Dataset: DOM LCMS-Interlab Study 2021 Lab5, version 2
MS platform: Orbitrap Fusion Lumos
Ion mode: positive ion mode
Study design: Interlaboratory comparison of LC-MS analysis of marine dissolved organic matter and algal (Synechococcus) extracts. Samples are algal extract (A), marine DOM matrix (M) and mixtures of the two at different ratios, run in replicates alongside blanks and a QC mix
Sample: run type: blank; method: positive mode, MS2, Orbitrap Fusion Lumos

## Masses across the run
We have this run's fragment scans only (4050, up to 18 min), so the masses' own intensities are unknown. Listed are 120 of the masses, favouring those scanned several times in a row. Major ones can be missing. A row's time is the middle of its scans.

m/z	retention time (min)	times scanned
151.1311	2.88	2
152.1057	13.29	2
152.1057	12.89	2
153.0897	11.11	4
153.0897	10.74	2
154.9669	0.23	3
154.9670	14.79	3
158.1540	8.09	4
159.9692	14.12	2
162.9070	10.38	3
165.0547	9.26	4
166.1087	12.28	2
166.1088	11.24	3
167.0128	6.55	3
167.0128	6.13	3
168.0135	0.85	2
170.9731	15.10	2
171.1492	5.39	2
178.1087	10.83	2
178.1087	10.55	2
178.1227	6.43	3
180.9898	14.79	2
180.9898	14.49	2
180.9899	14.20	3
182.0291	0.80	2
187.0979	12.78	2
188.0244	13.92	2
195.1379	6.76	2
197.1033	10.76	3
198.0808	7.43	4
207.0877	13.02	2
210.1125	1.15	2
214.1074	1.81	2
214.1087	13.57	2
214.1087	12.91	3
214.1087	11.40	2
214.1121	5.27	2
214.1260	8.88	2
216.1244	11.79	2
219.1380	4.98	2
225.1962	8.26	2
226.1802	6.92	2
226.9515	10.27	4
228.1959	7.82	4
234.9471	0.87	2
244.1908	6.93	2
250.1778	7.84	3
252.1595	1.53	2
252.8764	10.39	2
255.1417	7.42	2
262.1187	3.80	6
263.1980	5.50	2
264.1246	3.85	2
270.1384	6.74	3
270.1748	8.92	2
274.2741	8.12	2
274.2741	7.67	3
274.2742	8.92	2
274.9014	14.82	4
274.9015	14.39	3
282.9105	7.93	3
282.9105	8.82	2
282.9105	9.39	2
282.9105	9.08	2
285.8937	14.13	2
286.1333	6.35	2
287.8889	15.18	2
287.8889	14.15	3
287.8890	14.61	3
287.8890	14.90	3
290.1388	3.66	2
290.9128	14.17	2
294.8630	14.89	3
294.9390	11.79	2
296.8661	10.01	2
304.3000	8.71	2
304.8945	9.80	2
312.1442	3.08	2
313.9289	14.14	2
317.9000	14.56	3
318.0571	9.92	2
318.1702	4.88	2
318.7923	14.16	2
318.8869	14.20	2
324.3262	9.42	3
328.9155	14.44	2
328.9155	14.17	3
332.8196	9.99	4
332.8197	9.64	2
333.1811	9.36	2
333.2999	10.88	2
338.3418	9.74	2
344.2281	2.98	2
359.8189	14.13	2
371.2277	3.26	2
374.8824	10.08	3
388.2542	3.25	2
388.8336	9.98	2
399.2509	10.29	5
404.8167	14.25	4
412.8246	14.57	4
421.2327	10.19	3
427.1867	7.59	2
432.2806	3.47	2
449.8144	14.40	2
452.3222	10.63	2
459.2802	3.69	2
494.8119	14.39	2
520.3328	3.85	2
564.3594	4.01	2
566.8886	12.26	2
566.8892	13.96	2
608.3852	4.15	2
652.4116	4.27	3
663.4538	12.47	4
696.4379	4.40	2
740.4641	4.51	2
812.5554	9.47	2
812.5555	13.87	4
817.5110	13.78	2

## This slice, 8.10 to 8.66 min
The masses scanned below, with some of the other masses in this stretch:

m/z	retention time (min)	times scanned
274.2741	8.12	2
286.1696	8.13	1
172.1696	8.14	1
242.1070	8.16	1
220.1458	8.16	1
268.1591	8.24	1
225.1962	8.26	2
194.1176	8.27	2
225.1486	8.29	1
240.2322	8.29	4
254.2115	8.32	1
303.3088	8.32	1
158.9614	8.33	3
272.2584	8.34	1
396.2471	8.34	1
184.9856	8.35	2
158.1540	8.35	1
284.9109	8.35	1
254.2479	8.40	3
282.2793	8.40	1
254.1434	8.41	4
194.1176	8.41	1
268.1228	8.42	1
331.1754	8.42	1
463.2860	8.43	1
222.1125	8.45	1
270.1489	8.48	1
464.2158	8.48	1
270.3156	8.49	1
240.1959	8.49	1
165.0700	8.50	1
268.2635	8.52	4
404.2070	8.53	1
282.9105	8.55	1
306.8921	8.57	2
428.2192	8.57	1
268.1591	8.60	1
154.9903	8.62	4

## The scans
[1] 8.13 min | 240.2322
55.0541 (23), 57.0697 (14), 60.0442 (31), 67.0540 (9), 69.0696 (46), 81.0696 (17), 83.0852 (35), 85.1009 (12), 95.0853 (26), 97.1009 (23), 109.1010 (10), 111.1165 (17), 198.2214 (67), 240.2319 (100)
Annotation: Ion formula C15H30NO+; adduct and structure open.
Assigned peaks:
55.0541: C4H7+ (loss of C11H23NO)
57.0697: C4H9+ (loss of C11H21NO)
60.0442: C2H6NO+ (loss of C13H24)
67.0540: C5H7+ (loss of C10H23NO)
69.0696: C5H9+ (loss of C10H21NO)
81.0696: C6H9+ (loss of C9H21NO)
83.0852: C6H11+ (loss of C9H19NO)
85.1009: C6H13+ (loss of C9H17NO)
95.0853: C7H11+ (loss of C8H19NO)
97.1009: C7H13+ (loss of C8H17NO)
109.1010: C8H13+ (loss of C7H17NO)
111.1165: C8H15+ (loss of C7H15NO)
198.2214: C13H28N+ (loss of C2H2O)
240.2319: C15H30NO+ precursor

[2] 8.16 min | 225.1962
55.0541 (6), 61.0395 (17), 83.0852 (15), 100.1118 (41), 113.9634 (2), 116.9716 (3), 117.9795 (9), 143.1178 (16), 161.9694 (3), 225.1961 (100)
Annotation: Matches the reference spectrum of Dicyclohexylurea. Formula C13H24N2O, ion [M+H]+, structure O=C(NC1CCCCC1)NC1CCCCC1.
Assigned peaks:
55.0541: C4H7+ (loss of C9H18N2O)
83.0852: C6H11+ (loss of C7H14N2O)
100.1118: C6H14N+ (loss of C7H11NO)
143.1178: C7H15N2O+ (loss of C6H10)
225.1961: C13H25N2O+ precursor

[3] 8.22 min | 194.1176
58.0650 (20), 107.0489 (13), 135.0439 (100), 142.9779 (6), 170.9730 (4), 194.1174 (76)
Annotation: Ion C11H16NO2+, likely [M]+ of C11H16NO2; structure open.
Chance of each structure for C11H16NO2 [M]+:
(4-carboxyphenyl)methyl-trimethylazanium, C[N+](C)(C)Cc1ccc(C(=O)O)cc1 57%
(3-carboxyphenyl)methyl-trimethylazanium, C[N+](C)(C)Cc1cccc(C(=O)O)c1 6%
none of these 37%
Assigned peaks:
58.0650: C3H8N+ (loss of C8H8O2)
107.0489: C7H7O+ (loss of C4H9NO)
135.0439: C8H7O2+ (loss of C3H9N)
194.1174: C11H16NO2+ precursor

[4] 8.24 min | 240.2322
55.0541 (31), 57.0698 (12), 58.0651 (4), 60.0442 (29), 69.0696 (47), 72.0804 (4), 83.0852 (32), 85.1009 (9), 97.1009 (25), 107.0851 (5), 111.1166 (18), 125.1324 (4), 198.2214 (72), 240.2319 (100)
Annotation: Ion formula C15H30NO+; adduct and structure open.
Assigned peaks:
55.0541: C4H7+ (loss of C11H23NO)
57.0698: C4H9+ (loss of C11H21NO)
58.0651: C3H8N+ (loss of C12H22O)
60.0442: C2H6NO+ (loss of C13H24)
69.0696: C5H9+ (loss of C10H21NO)
72.0804: C4H10N+ (loss of C11H20O)
83.0852: C6H11+ (loss of C9H19NO)
85.1009: C6H13+ (loss of C9H17NO)
97.1009: C7H13+ (loss of C8H17NO)
107.0851: C8H11+
111.1166: C8H15+ (loss of C7H15NO)
125.1324: C9H17+ (loss of C6H13NO)
198.2214: C13H28N+ (loss of C2H2O)
240.2319: C15H30NO+ precursor

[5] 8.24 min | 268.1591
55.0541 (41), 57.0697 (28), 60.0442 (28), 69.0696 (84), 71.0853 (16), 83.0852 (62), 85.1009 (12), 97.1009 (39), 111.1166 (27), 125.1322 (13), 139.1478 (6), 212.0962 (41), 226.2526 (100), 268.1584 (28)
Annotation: Tentative composition C12H22N5S+. Another ion of the same compound would help confirm this.
Assigned peaks:
55.0541: C4H7+
57.0697: C4H9+
69.0696: C5H9+ (loss of C7H13N5S)
71.0853: C5H11+ (loss of C7H11N5S)
83.0852: C6H11+ (loss of C6H11N5S)
85.1009: C6H13+ (loss of C6H9N5S)
97.1009: C7H13+ (loss of C5H9N5S)
111.1166: C8H15+ (loss of C4H7N5S)
125.1322: C9H17+ (loss of C3H5N5S)
212.0962: C8H14N5S+ (loss of C4H8)
268.1584: C12H22N5S+ precursor

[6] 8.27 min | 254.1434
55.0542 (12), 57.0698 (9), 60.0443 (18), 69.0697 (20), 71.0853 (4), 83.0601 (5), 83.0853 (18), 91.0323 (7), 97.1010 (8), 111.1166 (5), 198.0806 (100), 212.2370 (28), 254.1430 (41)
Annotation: [M+H]+ of C11H19N5S, probably Irgarol, CSc1nc(NC2CC2)nc(NC(C)(C)C)n1.
Chance of each structure for C11H19N5S [M+H]+:
Irgarol, CSc1nc(NC2CC2)nc(NC(C)(C)C)n1 75%
none of these 25%
Assigned peaks:
55.0542: C4H7+ (loss of C7H13N5S)
57.0698: C4H9+ (loss of C7H11N5S)
69.0697: C5H9+ (loss of C6H11N5S)
83.0601: C4H7N2+ (loss of C7H13N3S)
83.0853: C6H11+ (loss of C5H9N5S)
91.0323: C2H7N2S+ (loss of C9H13N3)
97.1010: C7H13+ (loss of C4H7N5S)
111.1166: C8H15+ (loss of C3H5N5S)
198.0806: C7H12N5S+ (loss of C4H8)
254.1430: C11H20N5S+ precursor

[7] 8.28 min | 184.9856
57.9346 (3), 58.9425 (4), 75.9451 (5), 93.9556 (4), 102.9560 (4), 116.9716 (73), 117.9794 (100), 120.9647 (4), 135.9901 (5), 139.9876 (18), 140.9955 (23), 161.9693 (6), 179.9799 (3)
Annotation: Reads as inorganic or metal-containing ion.

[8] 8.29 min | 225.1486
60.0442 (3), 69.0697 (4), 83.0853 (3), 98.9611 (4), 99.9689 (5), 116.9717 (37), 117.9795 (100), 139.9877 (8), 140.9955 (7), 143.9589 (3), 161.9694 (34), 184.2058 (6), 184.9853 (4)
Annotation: Ion formula C13H21O3+; adduct and structure open. This scan alone may not settle the call. Some main peaks are unassigned, so the spectrum may be mixed.

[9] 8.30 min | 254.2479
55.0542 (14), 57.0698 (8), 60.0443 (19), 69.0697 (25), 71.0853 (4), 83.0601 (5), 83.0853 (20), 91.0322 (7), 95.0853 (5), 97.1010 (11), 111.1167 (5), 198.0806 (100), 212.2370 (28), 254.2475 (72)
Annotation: Ion formula C16H32NO+; adduct and structure open.
Assigned peaks:
55.0542: C4H7+ (loss of C12H25NO)
57.0698: C4H9+ (loss of C12H23NO)
60.0443: C2H6NO+ (loss of C14H26)
69.0697: C5H9+ (loss of C11H23NO)
71.0853: C5H11+ (loss of C11H21NO)
83.0853: C6H11+ (loss of C10H21NO)
95.0853: C7H11+ (loss of C9H21NO)
97.1010: C7H13+ (loss of C9H19NO)
111.1167: C8H15+ (loss of C8H17NO)
212.2370: C14H30N+ (loss of C2H2O)
254.2475: C16H32NO+ precursor

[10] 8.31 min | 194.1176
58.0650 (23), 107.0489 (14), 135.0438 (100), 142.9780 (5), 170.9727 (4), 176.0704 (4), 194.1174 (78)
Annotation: Ion C11H16NO2+, likely [M]+ of C11H16NO2; structure open.
Chance of each structure for C11H16NO2 [M]+:
(4-carboxyphenyl)methyl-trimethylazanium, C[N+](C)(C)Cc1ccc(C(=O)O)cc1 57%
(3-carboxyphenyl)methyl-trimethylazanium, C[N+](C)(C)Cc1cccc(C(=O)O)c1 6%
none of these 37%
Assigned peaks:
58.0650: C3H8N+ (loss of C8H8O2)
107.0489: C7H7O+ (loss of C4H9NO)
135.0438: C8H7O2+ (loss of C3H9N)
194.1174: C11H16NO2+ precursor

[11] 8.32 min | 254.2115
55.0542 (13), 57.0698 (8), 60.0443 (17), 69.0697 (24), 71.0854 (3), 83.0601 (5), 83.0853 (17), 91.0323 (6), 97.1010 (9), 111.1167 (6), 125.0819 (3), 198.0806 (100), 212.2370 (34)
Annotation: Tentative composition C15H28NO2+. This scan alone may not settle the call.

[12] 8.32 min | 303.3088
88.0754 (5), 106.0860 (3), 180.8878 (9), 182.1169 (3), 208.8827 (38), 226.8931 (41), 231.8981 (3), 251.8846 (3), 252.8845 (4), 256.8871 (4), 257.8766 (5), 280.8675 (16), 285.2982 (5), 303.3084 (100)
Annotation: Neutral losses: H2O to 285.2982. By mass alone: 88.0754 C4H10NO+.

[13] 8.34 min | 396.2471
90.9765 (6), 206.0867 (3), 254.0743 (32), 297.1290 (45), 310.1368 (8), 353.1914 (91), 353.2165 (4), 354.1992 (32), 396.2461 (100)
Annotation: Tentative composition C24H34N3S+.
Assigned peaks:
254.0743: C14H12N3S+ (loss of C10H22)
297.1290: C17H19N3S+•
310.1368: C18H20N3S+ (loss of C6H14)
353.1914: C21H27N3S+•
354.1992: C21H28N3S+ (loss of C3H6)
396.2461: C24H34N3S+ precursor

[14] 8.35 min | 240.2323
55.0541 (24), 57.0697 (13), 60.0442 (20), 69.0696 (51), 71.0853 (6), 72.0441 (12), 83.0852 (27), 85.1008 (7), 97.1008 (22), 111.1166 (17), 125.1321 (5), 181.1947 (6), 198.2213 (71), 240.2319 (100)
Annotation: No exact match. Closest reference: N-(10-hydroxy-10-methylundecyl)acetamide, CC(=O)NCCCCCCCCCC(C)(C)O ([M+H-H2O]+ 226.2165), shifted by +14.0157 (+CH2). Ion formula C15H30NO+. Reads as one more CH2 (methylated form or homolog). The link is tentative.
Assigned peaks:
55.0541: C4H7+ (loss of C11H23NO)
57.0697: C4H9+ (loss of C11H21NO)
60.0442: C2H6NO+ (loss of C13H24)
69.0696: C5H9+ (loss of C10H21NO)
71.0853: C5H11+ (loss of C10H19NO)
72.0441: C3H6NO+ (loss of C12H24)
83.0852: C6H11+ (loss of C9H19NO)
85.1008: C6H13+ (loss of C9H17NO)
97.1008: C7H13+ (loss of C8H17NO)
111.1166: C8H15+ (loss of C7H15NO)
125.1321: C9H17+ (loss of C6H13NO)
198.2213: C13H28N+ (loss of C2H2O)
240.2319: C15H30NO+ precursor

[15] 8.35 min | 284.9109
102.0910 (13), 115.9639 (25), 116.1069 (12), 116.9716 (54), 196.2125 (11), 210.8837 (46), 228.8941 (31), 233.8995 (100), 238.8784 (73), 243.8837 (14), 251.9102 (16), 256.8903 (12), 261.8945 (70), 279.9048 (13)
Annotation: Reads as inorganic or metal-containing ion.

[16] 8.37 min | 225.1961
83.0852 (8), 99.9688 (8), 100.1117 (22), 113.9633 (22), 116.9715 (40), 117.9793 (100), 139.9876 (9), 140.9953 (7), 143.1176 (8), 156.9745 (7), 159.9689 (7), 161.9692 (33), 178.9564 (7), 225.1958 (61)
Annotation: Ion formula C13H25N2O+; adduct and structure open. Another ion of the same compound would help confirm this. Some main peaks are unassigned, so the spectrum may be mixed.

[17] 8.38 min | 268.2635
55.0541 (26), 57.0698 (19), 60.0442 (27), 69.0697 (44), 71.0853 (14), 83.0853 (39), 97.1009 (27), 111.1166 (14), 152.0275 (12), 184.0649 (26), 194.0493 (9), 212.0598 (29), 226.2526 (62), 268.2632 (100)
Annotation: Ion C17H34NO+, likely [M+H]+ of C17H33NO; structure open.
Chance of each structure for C17H33NO [M+H]+:
N-[(E)-pentadec-2-enyl]acetamide, CCCCCCCCCCCCC=CCNC(C)=O 26%
none of these 74%
Assigned peaks:
55.0541: C4H7+
57.0698: C4H9+
60.0442: C2H6NO+
69.0697: C5H9+ (loss of C12H25NO)
71.0853: C5H11+ (loss of C12H23NO)
83.0853: C6H11+ (loss of C11H23NO)
97.1009: C7H13+ (loss of C10H21NO)
111.1166: C8H15+ (loss of C9H19NO)
226.2526: C15H32N+ (loss of C2H2O)
268.2632: C17H34NO+ precursor

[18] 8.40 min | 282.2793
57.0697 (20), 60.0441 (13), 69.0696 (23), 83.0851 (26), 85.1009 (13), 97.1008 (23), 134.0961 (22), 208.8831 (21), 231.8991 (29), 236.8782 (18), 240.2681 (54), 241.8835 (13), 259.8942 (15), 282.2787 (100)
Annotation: Ion formula C18H36NO+; adduct and structure open.
Chance of each structure:
CCCCCCC=CCCCCCCCCNC(C)=O as [M+H]+ (in silico) 9%
N-[(2S,3R)-3-hydroxyhexadecan-2-yl]acetamide, CCCCCCCCCCCCCC(O)C(C)NC(C)=O as [M+H-H2O]+ 3%
none of these 88%
Assigned peaks:
57.0697: C4H9+
60.0441: C2H6NO+
69.0696: C5H9+
83.0851: C6H11+ (loss of C12H25NO)
85.1009: C6H13+ (loss of C12H23NO)
97.1008: C7H13+ (loss of C11H23NO)
240.2681: C16H34N+ (loss of C2H2O)
282.2787: C18H36NO+ precursor

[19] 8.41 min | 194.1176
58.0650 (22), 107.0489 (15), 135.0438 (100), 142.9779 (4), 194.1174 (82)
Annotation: Ion C11H16NO2+, likely [M]+ of C11H16NO2; structure open.
Chance of each structure for C11H16NO2 [M]+:
(4-carboxyphenyl)methyl-trimethylazanium, C[N+](C)(C)Cc1ccc(C(=O)O)cc1 57%
(3-carboxyphenyl)methyl-trimethylazanium, C[N+](C)(C)Cc1cccc(C(=O)O)c1 6%
none of these 37%
Assigned peaks:
58.0650: C3H8N+ (loss of C8H8O2)
107.0489: C7H7O+ (loss of C4H9NO)
135.0438: C8H7O2+ (loss of C3H9N)
194.1174: C11H16NO2+ precursor

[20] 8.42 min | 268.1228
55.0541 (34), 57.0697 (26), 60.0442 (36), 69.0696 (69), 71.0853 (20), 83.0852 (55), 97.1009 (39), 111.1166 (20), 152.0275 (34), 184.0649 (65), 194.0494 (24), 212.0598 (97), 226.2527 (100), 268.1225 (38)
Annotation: Neutral losses: C4H8 to 212.0598. By mass alone: 111.1166 C8H15+, 97.1009 C7H13+, 83.0852 C6H11+, 71.0853 C5H11+, 69.0696 C5H9+, 60.0442 C2H6NO+, 57.0697 C4H9+, 55.0541 C4H7+.

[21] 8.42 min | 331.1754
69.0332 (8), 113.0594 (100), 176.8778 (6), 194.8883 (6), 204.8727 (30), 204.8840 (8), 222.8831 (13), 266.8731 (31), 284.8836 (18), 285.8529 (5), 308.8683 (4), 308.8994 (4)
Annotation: [M+H]+ of C16H26O7; a weak lead is Tetraethylene glycol dimethacrylate, C=C(C)C(=O)OCCOCCOCCOCCOC(=O)C(=C)C or something close to it.
Chance of each structure for C16H26O7 [M+H]+:
Tetraethylene glycol dimethacrylate, C=C(C)C(=O)OCCOCCOCCOCCOC(=O)C(=C)C 36%
none of these 64%
Assigned peaks:
69.0332: C4H5O+
113.0594: C6H9O2+

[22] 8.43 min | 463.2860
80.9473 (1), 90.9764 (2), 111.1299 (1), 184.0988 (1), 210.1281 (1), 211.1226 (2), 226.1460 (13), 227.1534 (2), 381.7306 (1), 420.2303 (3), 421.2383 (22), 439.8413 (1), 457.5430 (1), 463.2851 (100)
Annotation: Tentative formulas, best first: C31H35N4+ 0.61. If right, neutral C31H34N4, [M+H]+. Assuming C31H35N4+: fragment formulas: 421.2383 C28H29N4+, 227.1534 C15H19N2+, 211.1226 C14H15N2+. Neutral losses: C3H6 to 421.2383.

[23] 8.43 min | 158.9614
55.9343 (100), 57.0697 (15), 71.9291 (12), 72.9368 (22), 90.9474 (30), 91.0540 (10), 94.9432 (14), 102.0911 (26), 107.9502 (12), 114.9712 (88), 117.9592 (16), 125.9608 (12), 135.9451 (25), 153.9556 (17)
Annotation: Reads as salt cluster ion.

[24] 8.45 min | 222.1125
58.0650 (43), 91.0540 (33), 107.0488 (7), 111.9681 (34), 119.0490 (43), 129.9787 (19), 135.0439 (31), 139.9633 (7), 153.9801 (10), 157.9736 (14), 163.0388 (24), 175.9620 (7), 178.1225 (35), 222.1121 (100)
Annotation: Ion formula C12H16NO3+; adduct and structure open.
Assigned peaks:
58.0650: C3H8N+ (loss of C9H8O3)
91.0540: C7H7+ (loss of C5H9NO3)
107.0488: C7H7O+ (loss of C5H9NO2)
119.0490: C8H7O+ (loss of C4H9NO2)
135.0439: C8H7O2+ (loss of C4H9NO)
163.0388: C9H7O3+ (loss of C3H9N)
178.1225: C11H16NO+ (loss of CO2)
222.1121: C12H16NO3+ precursor

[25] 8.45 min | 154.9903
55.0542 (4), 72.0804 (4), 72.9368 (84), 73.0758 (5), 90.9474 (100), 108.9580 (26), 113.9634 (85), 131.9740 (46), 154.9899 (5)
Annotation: Reads as inorganic or metal-containing ion.

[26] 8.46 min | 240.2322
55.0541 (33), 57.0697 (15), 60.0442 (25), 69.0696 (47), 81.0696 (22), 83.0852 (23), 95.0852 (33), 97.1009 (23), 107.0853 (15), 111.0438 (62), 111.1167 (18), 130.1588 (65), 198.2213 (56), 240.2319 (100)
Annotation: Tentative composition C15H30NO+.
Assigned peaks:
55.0541: C4H7+ (loss of C11H23NO)
57.0697: C4H9+ (loss of C11H21NO)
60.0442: C2H6NO+ (loss of C13H24)
69.0696: C5H9+ (loss of C10H21NO)
81.0696: C6H9+ (loss of C9H21NO)
83.0852: C6H11+ (loss of C9H19NO)
95.0852: C7H11+ (loss of C8H19NO)
97.1009: C7H13+ (loss of C8H17NO)
107.0853: C8H11+
111.1167: C8H15+ (loss of C7H15NO)
130.1588: C8H20N+ (loss of C7H10O)
198.2213: C13H28N+ (loss of C2H2O)
240.2319: C15H30NO+ precursor

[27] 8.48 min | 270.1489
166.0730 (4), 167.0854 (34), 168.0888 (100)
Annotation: Tentative composition C17H20NO2+. Some main peaks are unassigned, so the spectrum may be mixed.

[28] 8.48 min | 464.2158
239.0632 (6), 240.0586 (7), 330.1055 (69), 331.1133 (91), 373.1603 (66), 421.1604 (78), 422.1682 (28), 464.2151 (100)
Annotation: Ion C30H30N3S+, likely [M+H]+ of C30H29N3S; structure open.
Assigned peaks:
239.0632: C14H11N2S+
240.0586: C13H10N3S+
330.1055: C20H16N3S+ (loss of C10H14)
331.1133: C20H17N3S+•
373.1603: C23H23N3S+•
421.1604: C27H23N3S+•
422.1682: C27H24N3S+ (loss of C3H6)
464.2151: C30H30N3S+ precursor

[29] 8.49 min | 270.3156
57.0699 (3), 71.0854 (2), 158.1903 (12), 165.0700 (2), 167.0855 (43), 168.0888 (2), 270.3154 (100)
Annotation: Tentative composition C18H40N+.

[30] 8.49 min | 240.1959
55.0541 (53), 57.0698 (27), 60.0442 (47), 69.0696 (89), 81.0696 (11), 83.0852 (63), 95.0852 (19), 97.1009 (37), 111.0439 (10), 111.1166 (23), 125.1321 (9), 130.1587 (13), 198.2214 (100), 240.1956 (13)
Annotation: Tentative composition C14H26NO2+.
Assigned peaks:
55.0541: C4H7+ (loss of C10H19NO2)
57.0698: C4H9+ (loss of C10H17NO2)
60.0442: C2H6NO+ (loss of C12H20O)
69.0696: C5H9+ (loss of C9H17NO2)
81.0696: C6H9+ (loss of C8H17NO2)
83.0852: C6H11+ (loss of C8H15NO2)
95.0852: C7H11+ (loss of C7H15NO2)
97.1009: C7H13+ (loss of C7H13NO2)
111.0439: C6H7O2+ (loss of C8H19N)
111.1166: C8H15+ (loss of C6H11NO2)
125.1321: C9H17+ (loss of C5H9NO2)
130.1587: C8H20N+ (loss of C6H6O2)
240.1956: C14H26NO2+ precursor

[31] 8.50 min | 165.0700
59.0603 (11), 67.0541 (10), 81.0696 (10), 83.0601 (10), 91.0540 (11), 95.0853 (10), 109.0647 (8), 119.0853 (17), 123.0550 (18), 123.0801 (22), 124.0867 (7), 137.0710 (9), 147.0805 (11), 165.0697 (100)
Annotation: By mass alone: 59.0603 C2H7N2+.

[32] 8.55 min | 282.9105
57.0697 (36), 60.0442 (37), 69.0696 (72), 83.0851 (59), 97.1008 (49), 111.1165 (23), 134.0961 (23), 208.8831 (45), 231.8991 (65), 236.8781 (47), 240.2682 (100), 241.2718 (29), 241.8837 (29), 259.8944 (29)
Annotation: By mass alone: 69.0696 C5H9+, 60.0442 C2H6NO+, 57.0697 C4H9+.

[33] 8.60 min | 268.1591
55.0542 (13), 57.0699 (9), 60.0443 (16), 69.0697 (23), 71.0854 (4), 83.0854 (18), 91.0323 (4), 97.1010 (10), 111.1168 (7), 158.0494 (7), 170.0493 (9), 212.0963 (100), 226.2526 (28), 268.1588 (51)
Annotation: Neutral losses: C4H8 to 212.0963. By mass alone: 111.1168 C8H15+, 97.1010 C7H13+, 83.0854 C6H11+, 69.0697 C5H9+, 60.0443 C2H6NO+, 57.0699 C4H9+, 55.0542 C4H7+.

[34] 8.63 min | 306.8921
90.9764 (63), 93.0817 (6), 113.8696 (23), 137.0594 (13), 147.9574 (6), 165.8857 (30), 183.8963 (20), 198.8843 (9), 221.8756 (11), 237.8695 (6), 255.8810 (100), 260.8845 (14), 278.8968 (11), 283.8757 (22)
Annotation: Reads as inorganic or metal-containing ion.

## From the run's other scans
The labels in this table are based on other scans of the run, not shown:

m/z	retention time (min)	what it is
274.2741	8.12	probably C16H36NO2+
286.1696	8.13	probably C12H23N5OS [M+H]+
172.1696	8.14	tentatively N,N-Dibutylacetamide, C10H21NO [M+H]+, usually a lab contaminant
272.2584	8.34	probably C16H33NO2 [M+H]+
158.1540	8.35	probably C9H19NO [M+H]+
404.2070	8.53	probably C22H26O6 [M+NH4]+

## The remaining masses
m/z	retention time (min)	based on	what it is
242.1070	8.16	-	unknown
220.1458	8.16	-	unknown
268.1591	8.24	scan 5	tentatively C12H22N5S+
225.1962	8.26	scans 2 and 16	putatively Dicyclohexylurea, C13H24N2O [M+H]+, usually a lab contaminant
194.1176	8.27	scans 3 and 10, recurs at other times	probably C11H16NO2 [M]+ (perhaps background, or a peak's tail)
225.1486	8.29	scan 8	probably C13H21O3+ (the spectrum may be mixed)
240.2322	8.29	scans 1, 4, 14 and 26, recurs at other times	C15H30NO+ (perhaps background, or a peak's tail)
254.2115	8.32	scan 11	tentatively C15H28NO2+
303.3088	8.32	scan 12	unknown
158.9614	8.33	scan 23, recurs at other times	probably a salt cluster ion (perhaps background, or a peak's tail)
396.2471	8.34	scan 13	tentatively C24H34N3S+
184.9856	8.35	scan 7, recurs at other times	probably an inorganic or metal-containing ion (perhaps background, or a peak's tail)
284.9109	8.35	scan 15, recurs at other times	probably an inorganic or metal-containing ion (perhaps background, or a peak's tail)
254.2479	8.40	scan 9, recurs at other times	C16H32NO+ (perhaps background, or a peak's tail)
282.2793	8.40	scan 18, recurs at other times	C18H36NO+ (perhaps background, or a peak's tail)
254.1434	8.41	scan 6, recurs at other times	likely Irgarol, C11H19N5S [M+H]+ (perhaps background, or a peak's tail)
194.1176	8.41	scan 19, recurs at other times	probably C11H16NO2 [M]+ (perhaps background, or a peak's tail)
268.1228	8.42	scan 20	unknown
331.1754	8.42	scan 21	tentatively Tetraethylene glycol dimethacrylate or an isomer, C16H26O7 [M+H]+, usually a lab contaminant
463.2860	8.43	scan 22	unknown
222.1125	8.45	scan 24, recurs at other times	C12H16NO3+ (perhaps background, or a peak's tail)
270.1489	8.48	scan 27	tentatively C17H20NO2+ (the spectrum may be mixed)
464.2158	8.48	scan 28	probably C30H29N3S [M+H]+
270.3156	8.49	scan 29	tentatively C18H40N+
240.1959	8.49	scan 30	tentatively C14H26NO2+
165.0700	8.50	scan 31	unknown
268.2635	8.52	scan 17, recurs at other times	probably C17H33NO [M+H]+ (perhaps background, or a peak's tail)
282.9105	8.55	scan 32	unknown
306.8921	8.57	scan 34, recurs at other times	probably an inorganic or metal-containing ion (perhaps background, or a peak's tail)
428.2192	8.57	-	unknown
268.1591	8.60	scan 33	unknown
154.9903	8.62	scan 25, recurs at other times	probably an inorganic or metal-containing ion (perhaps background, or a peak's tail)